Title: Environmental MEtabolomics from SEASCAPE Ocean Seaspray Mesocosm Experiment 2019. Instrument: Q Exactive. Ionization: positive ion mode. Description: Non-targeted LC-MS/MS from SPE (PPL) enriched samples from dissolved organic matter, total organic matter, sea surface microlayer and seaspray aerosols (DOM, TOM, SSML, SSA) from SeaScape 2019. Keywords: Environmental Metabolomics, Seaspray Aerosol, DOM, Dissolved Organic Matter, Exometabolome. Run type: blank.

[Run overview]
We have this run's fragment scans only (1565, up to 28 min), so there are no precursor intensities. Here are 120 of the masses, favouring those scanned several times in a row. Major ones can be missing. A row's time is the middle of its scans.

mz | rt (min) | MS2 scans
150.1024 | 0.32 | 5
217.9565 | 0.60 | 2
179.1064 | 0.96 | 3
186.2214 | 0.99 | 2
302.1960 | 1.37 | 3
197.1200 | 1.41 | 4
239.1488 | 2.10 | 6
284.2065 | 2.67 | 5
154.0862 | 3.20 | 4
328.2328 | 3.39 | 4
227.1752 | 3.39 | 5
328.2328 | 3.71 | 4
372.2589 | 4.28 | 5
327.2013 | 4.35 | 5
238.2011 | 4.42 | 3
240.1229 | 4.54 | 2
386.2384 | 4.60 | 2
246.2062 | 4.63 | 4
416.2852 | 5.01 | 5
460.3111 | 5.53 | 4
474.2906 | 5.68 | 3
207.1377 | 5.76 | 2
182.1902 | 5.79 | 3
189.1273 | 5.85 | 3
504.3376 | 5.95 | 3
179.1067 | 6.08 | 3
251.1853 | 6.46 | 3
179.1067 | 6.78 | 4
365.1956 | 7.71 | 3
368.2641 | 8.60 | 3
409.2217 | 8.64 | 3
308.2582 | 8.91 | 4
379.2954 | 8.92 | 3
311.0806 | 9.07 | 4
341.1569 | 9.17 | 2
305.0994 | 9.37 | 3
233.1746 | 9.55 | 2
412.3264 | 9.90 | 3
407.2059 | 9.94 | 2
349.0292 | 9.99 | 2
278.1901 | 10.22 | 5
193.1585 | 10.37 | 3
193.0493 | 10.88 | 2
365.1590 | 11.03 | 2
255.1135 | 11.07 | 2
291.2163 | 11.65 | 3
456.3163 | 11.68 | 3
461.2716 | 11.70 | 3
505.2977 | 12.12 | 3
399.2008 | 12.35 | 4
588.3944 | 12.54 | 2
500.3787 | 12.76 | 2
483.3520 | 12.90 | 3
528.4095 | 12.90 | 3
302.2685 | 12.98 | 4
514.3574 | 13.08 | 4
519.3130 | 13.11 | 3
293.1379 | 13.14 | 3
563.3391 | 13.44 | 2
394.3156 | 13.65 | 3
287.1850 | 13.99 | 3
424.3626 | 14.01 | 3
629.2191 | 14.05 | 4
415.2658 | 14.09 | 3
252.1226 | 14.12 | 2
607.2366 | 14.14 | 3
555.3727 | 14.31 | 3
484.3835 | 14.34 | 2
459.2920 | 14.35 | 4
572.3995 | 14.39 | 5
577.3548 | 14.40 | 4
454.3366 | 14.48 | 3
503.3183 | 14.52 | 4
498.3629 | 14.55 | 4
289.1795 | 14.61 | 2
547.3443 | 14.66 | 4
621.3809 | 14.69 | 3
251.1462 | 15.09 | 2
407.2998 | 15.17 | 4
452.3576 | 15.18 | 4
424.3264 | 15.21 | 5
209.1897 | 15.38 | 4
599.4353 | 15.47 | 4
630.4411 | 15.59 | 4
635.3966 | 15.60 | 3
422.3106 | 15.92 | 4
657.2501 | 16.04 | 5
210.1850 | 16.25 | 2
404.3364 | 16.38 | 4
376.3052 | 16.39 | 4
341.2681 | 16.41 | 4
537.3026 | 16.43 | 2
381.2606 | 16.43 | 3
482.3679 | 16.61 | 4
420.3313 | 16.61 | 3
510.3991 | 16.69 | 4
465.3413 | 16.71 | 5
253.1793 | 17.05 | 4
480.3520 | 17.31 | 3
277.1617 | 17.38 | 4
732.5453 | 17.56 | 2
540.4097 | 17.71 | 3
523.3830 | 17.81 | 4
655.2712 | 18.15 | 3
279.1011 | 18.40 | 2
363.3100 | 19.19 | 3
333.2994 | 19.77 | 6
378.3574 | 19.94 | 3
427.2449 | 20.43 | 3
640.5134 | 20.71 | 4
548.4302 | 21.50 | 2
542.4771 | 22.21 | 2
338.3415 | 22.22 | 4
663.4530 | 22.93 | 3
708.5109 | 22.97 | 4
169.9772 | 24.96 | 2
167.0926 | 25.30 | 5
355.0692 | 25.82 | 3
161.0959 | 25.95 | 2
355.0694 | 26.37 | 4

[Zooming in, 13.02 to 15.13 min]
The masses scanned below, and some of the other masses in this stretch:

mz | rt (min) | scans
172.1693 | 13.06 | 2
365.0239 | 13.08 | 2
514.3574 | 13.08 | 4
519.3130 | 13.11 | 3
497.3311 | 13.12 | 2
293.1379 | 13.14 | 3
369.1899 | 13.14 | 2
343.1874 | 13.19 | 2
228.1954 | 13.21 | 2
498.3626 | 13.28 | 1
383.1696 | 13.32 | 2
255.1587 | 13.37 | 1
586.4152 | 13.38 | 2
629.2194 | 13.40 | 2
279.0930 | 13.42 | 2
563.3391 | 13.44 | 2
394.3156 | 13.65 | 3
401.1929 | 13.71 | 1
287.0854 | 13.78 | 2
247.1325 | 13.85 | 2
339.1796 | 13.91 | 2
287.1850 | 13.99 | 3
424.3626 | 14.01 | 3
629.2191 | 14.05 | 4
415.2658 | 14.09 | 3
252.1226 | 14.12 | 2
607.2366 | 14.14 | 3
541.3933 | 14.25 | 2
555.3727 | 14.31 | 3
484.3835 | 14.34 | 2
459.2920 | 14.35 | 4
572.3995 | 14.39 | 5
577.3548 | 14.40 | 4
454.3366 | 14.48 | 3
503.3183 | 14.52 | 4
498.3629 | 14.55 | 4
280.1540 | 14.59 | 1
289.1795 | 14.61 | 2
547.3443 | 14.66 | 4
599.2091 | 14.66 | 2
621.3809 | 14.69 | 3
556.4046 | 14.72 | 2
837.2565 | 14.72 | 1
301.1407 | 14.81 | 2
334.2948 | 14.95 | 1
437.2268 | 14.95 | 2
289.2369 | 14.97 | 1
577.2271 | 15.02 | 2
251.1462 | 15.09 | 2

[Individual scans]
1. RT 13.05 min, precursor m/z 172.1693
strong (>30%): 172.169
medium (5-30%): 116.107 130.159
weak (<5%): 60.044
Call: [M+H]+ of C10H21NO, probably N,N-Dibutylacetamide, CCCCN(CCCC)C(C)=O.
Candidates for C10H21NO [M+H]+, with the chance of each:
- N,N-Dibutylacetamide, CCCCN(CCCC)C(C)=O, p=71%
- not listed, p=29%
Peak formulas, by exact mass:
- m/z 60.044 C2H6NO+
- m/z 116.107 C6H14NO+ (*N(CCCC)C(C)=O)
- m/z 130.159 C8H20N+ (C2H2O lost)
- m/z 172.169 C10H22NO+ precursor

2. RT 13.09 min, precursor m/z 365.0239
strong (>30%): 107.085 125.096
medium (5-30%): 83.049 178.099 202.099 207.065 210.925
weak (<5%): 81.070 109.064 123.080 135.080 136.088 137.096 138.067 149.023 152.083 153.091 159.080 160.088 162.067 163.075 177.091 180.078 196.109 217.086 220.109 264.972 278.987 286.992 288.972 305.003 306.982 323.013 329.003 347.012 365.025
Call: Ranked ion formulas (unconfirmed): C14H14BrN4O3+ 0.31; C17H14ClO5S+ 0.13. Small ions: 125.096 C8H13O+, 107.085 C8H11+, 83.049 C5H7O+.

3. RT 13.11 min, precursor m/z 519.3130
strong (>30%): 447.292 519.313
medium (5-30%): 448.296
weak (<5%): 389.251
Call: Ion C24H48NaO10+, likely [M+Na]+ of C24H48O10; structure open. Class: Carboxylic acids and derivatives.
Candidates for C24H48O10 [M+Na]+, with the chance of each:
- CC(O)COC(C)COC(C)COC(C)COC(C)COC(C)COC(C)COCCC(=O)O, p=22%
- CC(O)COC(C)COC(C)COC(C)COC(C)COC(C)COC(C)COC(C)C(=O)O (in silico), p=4%
- CCCCCCCOCCOCCOCCOCCOCCOCCOCCOCCC(=O)O, p=3%
- CC(CO)OCC(C)OCC(C)OCC(C)OCC(C)OCC(C)OCC(C)OCCC(=O)O (in silico), p=3%
- not listed, p=68%
Peak formulas, by exact mass:
- m/z 447.292 C21H44NaO8+ (C3H4O2 lost)
- m/z 519.313 C24H48NaO10+ precursor

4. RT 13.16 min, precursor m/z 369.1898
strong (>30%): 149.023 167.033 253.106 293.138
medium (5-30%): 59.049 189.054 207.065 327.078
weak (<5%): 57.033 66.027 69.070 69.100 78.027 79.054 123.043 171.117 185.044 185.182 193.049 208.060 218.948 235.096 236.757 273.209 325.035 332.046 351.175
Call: Ion C19H29O7+, likely [M+H]+ of C19H28O7; structure open.
Peak formulas, by exact mass:
- m/z 59.049 C3H7O+
- m/z 149.023 C8H5O3+
- m/z 167.033 C8H7O4+
- m/z 185.044 C8H9O5+
- m/z 189.054 C11H9O3+
- m/z 207.065 C11H11O4+
- m/z 235.096 C13H15O4+
- m/z 253.106 C13H17O5+
- m/z 293.138 C16H21O5+ (C3H8O2 lost)

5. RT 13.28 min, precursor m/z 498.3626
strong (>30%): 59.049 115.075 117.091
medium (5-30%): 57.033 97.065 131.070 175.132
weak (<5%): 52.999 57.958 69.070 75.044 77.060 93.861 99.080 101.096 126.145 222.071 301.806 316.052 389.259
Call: Ion C24H52NO9+, likely [M+NH4]+ of C24H48O9; structure open.
Peak formulas, by exact mass:
- m/z 57.033 C3H5O+
- m/z 59.049 C3H7O+
- m/z 97.065 C6H9O+
- m/z 115.075 C6H11O2+
- m/z 117.091 C6H13O2+
- m/z 131.070 C6H11O3+
- m/z 175.132 C9H19O3+

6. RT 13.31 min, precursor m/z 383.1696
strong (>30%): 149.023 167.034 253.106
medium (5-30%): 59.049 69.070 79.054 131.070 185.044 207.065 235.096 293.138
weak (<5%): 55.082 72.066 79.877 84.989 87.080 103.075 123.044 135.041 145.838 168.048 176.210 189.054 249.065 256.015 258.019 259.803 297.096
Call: Ion C19H27O8+, likely [M+H]+ of C19H26O8; structure open.
Peak formulas, by exact mass:
- m/z 59.049 C3H7O+
- m/z 69.070 C5H9+
- m/z 79.054 C6H7+
- m/z 131.070 C6H11O3+
- m/z 149.023 C8H5O3+
- m/z 167.034 C8H7O4+
- m/z 185.044 C8H9O5+
- m/z 189.054 C11H9O3+
- m/z 207.065 C11H11O4+
- m/z 235.096 C13H15O4+
- m/z 253.106 C13H17O5+
- m/z 293.138 C16H21O5+ (C3H6O3 lost)

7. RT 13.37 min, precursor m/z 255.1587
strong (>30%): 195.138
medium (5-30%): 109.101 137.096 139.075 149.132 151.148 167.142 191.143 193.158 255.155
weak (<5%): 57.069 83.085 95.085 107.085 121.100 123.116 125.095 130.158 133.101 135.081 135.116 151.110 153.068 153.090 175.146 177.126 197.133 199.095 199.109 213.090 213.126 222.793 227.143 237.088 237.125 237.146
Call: Ion formula C14H23O4+; adduct and structure open.
Peak formulas, by exact mass:
- m/z 109.101 C8H13+
- m/z 135.081 C9H11O+
- m/z 137.096 C9H13O+
- m/z 139.075 C8H11O2+
- m/z 149.132 C11H17+
- m/z 151.148 C11H19+
- m/z 153.090 C9H13O2+
- m/z 167.142 C11H19O+ (C3H4O3 lost)
- m/z 191.143 C13H19O+ (CH2O2 + H2O lost)
- m/z 193.158 C13H21O+ (CH2O3 lost)
- m/z 195.138 C12H19O2+ (C2H4O2 lost)

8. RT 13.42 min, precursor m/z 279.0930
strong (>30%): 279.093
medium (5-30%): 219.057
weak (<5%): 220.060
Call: Best ion formula, uncertain: C18H16OP+. A better scan would help confirm this.

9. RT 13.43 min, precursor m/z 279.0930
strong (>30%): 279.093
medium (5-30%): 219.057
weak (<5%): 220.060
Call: Best ion formula, uncertain: C18H16OP+. A better scan would help confirm this.

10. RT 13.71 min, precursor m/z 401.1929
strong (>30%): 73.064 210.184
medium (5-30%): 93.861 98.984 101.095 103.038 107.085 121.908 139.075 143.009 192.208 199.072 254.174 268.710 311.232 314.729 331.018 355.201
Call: Ion C16H34O9P+, likely [M+H]+ of C16H33O9P; structure open. A better scan would help confirm this.
Candidates for C16H33O9P [M+H]+, with the chance of each:
- CCCCOCCOP(=O)(OCCOCCCC)OCCOCC(=O)O (in silico), p=15%
- not listed, p=85%
Peak formulas, by exact mass:
- m/z 73.064 C4H9O+
- m/z 98.984 H4O4P+
- m/z 101.095 C6H13O+
- m/z 107.085 C8H11+
- m/z 139.075 C8H11O2+
- m/z 143.009 C2H8O5P+
- m/z 199.072 C6H16O5P+

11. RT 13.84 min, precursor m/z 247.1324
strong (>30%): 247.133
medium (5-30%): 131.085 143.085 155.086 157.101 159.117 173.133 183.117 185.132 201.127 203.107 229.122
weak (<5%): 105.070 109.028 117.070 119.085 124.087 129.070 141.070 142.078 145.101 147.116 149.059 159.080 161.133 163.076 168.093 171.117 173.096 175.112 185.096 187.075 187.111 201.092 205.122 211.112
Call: Ion formula C15H19O3+; adduct and structure open.
Peak formulas, by exact mass:
- m/z 105.070 C8H9+
- m/z 109.028 C6H5O2+
- m/z 117.070 C9H9+
- m/z 119.085 C9H11+
- m/z 129.070 C10H9+
- m/z 131.085 C10H11+
- m/z 141.070 C11H9+
- m/z 143.085 C11H11+
- m/z 145.101 C11H13+
- m/z 147.116 C11H15+
- m/z 149.059 C9H9O2+ (C6H10O lost)
- m/z 155.086 C12H11+ (C3H8O3 lost)
- m/z 157.101 C12H13+ (C3H6O3 lost)
- m/z 159.080 C11H11O+ (C4H8O2 lost)
- m/z 159.117 C12H15+ (C3H4O3 lost)
- m/z 161.133 C12H17+ (C3H2O3 lost)
- m/z 163.076 C10H11O2+ (C5H8O lost)
- m/z 168.093 C13H12+•
- m/z 171.117 C13H15+ (C2H4O3 lost)
- m/z 173.096 C12H13O+ (C3H6O2 lost)
- m/z 173.133 C13H17+ (C2H2O3 lost)
- m/z 175.112 C12H15O+ (C3H4O2 lost)
- m/z 183.117 C14H15+ (CH2O2 + H2O lost)
- m/z 185.096 C13H13O+ (C2H6O2 lost)
- m/z 185.132 C14H17+ (CH2O3 lost)
- m/z 187.075 C12H11O2+ (C3H8O lost)
- m/z 187.111 C13H15O+ (C2H4O2 lost)
- m/z 201.127 C14H17O+ (CH2O2 lost)
- m/z 203.107 C13H15O2+ (C2H4O lost)
- m/z 205.122 C13H17O2+ (C2H2O lost)
- m/z 211.112 C15H15O+ (2 H2O lost)
- m/z 229.122 C15H17O2+ (H2O lost)
- m/z 247.133 C15H19O3+ precursor

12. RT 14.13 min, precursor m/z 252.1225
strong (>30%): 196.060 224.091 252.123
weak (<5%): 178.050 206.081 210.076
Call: Ion formula C13H18NO4+; adduct and structure open.
Peak formulas, by exact mass:
- m/z 196.060 C9H10NO4+ (C4H8 lost)
- m/z 224.091 C11H14NO4+ (C2H4 lost)
- m/z 252.123 C13H18NO4+ precursor

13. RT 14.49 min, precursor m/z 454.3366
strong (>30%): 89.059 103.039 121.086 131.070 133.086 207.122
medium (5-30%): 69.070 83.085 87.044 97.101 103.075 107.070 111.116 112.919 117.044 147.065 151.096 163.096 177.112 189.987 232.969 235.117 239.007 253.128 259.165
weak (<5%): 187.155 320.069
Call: Ion C22H48NO8+, likely [M+NH4]+ of C22H44O8; structure open.
Candidates for C22H44O8 [M+NH4]+, with the chance of each:
- O=C(COCCOCCOCCOCCO)OCCCCCCCCCCCCO (in silico), p=14%
- not listed, p=86%
Peak formulas, by exact mass:
- m/z 69.070 C5H9+
- m/z 83.085 C6H11+
- m/z 87.044 C4H7O2+
- m/z 89.059 C4H9O2+
- m/z 97.101 C7H13+
- m/z 103.039 C4H7O3+
- m/z 103.075 C5H11O2+
- m/z 107.070 C4H11O3+
- m/z 111.116 C8H15+
- m/z 121.086 C5H13O3+
- m/z 131.070 C6H11O3+
- m/z 133.086 C6H13O3+
- m/z 147.065 C6H11O4+
- m/z 151.096 C6H15O4+
- m/z 163.096 C7H15O4+
- m/z 177.112 C8H17O4+
- m/z 207.122 C9H19O5+
- m/z 235.117 C10H19O6+
- m/z 253.128 C10H21O7+

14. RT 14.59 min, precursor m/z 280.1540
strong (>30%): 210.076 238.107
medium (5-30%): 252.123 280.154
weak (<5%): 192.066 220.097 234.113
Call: Ion formula C15H22NO4+; adduct and structure open.
Peak formulas, by exact mass:
- m/z 210.076 C10H12NO4+ (C5H10 lost)
- m/z 238.107 C12H16NO4+ (C3H6 lost)
- m/z 252.123 C13H18NO4+ (C2H4 lost)
- m/z 280.154 C15H22NO4+ precursor

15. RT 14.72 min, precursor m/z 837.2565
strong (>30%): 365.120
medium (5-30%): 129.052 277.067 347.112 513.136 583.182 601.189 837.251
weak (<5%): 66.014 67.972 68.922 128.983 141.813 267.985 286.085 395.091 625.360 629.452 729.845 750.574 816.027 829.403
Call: Ion C40H46NaO18+, likely [M+Na]+ of C40H46O18; structure open.
Candidates for C40H46O18 [M+Na]+, with the chance of each:
- O=C(OCCOCCO)c1ccccc1C(=O)OCCOCCOC(=O)c1ccccc1C(=O)OCCOCCOC(=O)c1ccccc1C(=O)OCCOCCO (in silico), p=14%
- COCC(O)COC(=O)c1ccccc1C(=O)OCCOCCOC(=O)c1ccccc1C(=O)OCCOCCOC(=O)c1ccccc1C(=O)OCC(O)COC (in silico), p=4%
- not listed, p=82%
Peak formulas, by exact mass:
- m/z 129.052 C4H10NaO3+
- m/z 277.067 C12H14NaO6+
- m/z 347.112 C18H19O7+
- m/z 365.120 C16H22NaO8+
- m/z 513.136 C24H26NaO11+
- m/z 583.182 C21H36NaO17+
- m/z 837.251 C40H46NaO18+ precursor

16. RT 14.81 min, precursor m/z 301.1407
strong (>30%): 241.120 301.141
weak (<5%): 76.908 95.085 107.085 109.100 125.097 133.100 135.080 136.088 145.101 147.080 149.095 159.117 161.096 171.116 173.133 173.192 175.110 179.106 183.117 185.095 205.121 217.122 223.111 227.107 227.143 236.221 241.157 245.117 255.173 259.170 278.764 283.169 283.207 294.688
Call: Ion C16H22NaO4+, likely [M+Na]+ of C16H22O4; structure open.
Peak formulas, by exact mass:
- m/z 241.120 C14H18NaO2+ (C2H4O2 lost)
- m/z 301.141 C16H22NaO4+ precursor

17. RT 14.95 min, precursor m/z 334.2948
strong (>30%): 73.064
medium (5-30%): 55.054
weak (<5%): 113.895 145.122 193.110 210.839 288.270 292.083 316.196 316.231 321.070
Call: Ion formula C18H40NO4+; adduct and structure open.
Peak formulas, by exact mass:
- m/z 55.054 C4H7+
- m/z 73.064 C4H9O+

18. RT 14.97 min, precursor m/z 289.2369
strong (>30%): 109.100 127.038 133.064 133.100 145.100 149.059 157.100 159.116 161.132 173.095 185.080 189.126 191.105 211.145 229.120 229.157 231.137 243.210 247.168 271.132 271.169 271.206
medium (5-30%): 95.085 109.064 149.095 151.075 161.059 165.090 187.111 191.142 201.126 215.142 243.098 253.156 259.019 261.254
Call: Best ion formula, uncertain: C16H33O4+. The call may need more than this one scan.

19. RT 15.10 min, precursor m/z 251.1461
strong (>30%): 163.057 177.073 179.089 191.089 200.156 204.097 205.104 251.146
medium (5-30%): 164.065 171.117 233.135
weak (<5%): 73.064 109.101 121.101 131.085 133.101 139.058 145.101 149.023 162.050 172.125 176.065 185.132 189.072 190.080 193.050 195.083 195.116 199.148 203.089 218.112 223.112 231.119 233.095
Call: Best ion formula, uncertain: C15H23OS+.
Peak formulas, by exact mass:
- m/z 163.057 C10H11S+ (C5H12O lost)
- m/z 164.065 C10H12S+•
- m/z 171.117 C13H15+
- m/z 177.073 C11H13S+ (C4H10O lost)
- m/z 179.089 C11H15S+ (C4H8O lost)
- m/z 185.132 C14H17+
- m/z 191.089 C12H15S+ (C3H8O lost)
- m/z 199.148 C15H19+
- m/z 200.156 C15H20+•
- m/z 204.097 C13H16S+•
- m/z 205.104 C13H17S+ (C2H6O lost)
- m/z 233.135 C15H21S+ (H2O lost)
- m/z 251.146 C15H23OS+ precursor

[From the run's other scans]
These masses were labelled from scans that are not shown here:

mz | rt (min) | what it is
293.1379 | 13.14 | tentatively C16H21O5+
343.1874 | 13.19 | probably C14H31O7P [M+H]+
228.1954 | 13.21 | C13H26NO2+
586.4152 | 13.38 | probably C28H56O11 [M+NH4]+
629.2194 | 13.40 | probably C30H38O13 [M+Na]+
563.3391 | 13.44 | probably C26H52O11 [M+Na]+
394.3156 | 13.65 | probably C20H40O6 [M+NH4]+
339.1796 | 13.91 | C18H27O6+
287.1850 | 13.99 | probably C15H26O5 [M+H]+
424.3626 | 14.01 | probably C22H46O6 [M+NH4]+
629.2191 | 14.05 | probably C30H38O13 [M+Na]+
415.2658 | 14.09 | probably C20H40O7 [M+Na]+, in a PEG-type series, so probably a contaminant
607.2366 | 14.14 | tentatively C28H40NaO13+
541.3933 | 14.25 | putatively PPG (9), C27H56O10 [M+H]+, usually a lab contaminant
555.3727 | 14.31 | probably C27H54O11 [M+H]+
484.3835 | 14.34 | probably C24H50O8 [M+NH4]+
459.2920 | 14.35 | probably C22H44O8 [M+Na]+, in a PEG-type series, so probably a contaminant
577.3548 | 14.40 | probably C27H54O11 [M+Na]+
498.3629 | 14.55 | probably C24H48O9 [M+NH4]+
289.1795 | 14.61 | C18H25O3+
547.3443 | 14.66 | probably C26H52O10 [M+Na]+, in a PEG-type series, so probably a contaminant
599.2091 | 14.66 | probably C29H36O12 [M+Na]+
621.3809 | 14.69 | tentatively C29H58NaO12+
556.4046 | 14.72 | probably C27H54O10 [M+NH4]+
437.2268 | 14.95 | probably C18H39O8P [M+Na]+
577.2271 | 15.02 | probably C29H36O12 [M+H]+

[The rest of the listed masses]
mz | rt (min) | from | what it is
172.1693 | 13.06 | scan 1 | likely N,N-Dibutylacetamide, C10H21NO [M+H]+, usually a lab contaminant
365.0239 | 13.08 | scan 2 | unknown
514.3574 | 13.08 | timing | probably [M+NH4]+ of the molecule that gives 519.3130 (C24H48O10)
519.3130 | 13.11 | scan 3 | probably C24H48O10 [M+Na]+
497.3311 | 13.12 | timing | probably [M+H]+ of the molecule that gives 519.3130 (C24H48O10)
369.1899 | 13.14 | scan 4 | probably C19H28O7 [M+H]+
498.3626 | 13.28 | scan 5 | probably C24H48O9 [M+NH4]+
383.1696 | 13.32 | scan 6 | probably C19H26O8 [M+H]+
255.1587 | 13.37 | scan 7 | C14H23O4+
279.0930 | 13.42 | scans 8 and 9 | tentatively C18H16OP+
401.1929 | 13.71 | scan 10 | probably C16H33O9P [M+H]+
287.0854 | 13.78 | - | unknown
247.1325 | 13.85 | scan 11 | C15H19O3+
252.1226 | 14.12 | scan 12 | C13H18NO4+
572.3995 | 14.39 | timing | probably [M+NH4]+ of the molecule that gives 555.3727 (C27H54O11)
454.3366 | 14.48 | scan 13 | probably C22H44O8 [M+NH4]+
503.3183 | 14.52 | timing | probably [M+Na]+ of the molecule that gives 498.3629 (C24H48O9)
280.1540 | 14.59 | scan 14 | C15H22NO4+
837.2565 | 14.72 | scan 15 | probably C40H46O18 [M+Na]+
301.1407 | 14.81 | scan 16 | probably C16H22O4 [M+Na]+
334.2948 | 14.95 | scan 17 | C18H40NO4+
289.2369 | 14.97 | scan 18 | tentatively C16H33O4+
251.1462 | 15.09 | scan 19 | tentatively C15H23OS+

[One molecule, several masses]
- At 13.11 min, 3 masses probably come from one molecule, C24H48O10: 519.3130 [M+Na]+, 497.3311 [M+H]+ and 514.3574 [M+NH4]+.
- At 14.31 min, 2 masses probably come from one molecule, C27H54O11: 555.3727 [M+H]+ and 572.3995 [M+NH4]+.
- At 14.55 min, 2 masses probably come from one molecule, C24H48O9: 498.3629 [M+NH4]+ and 503.3183 [M+Na]+.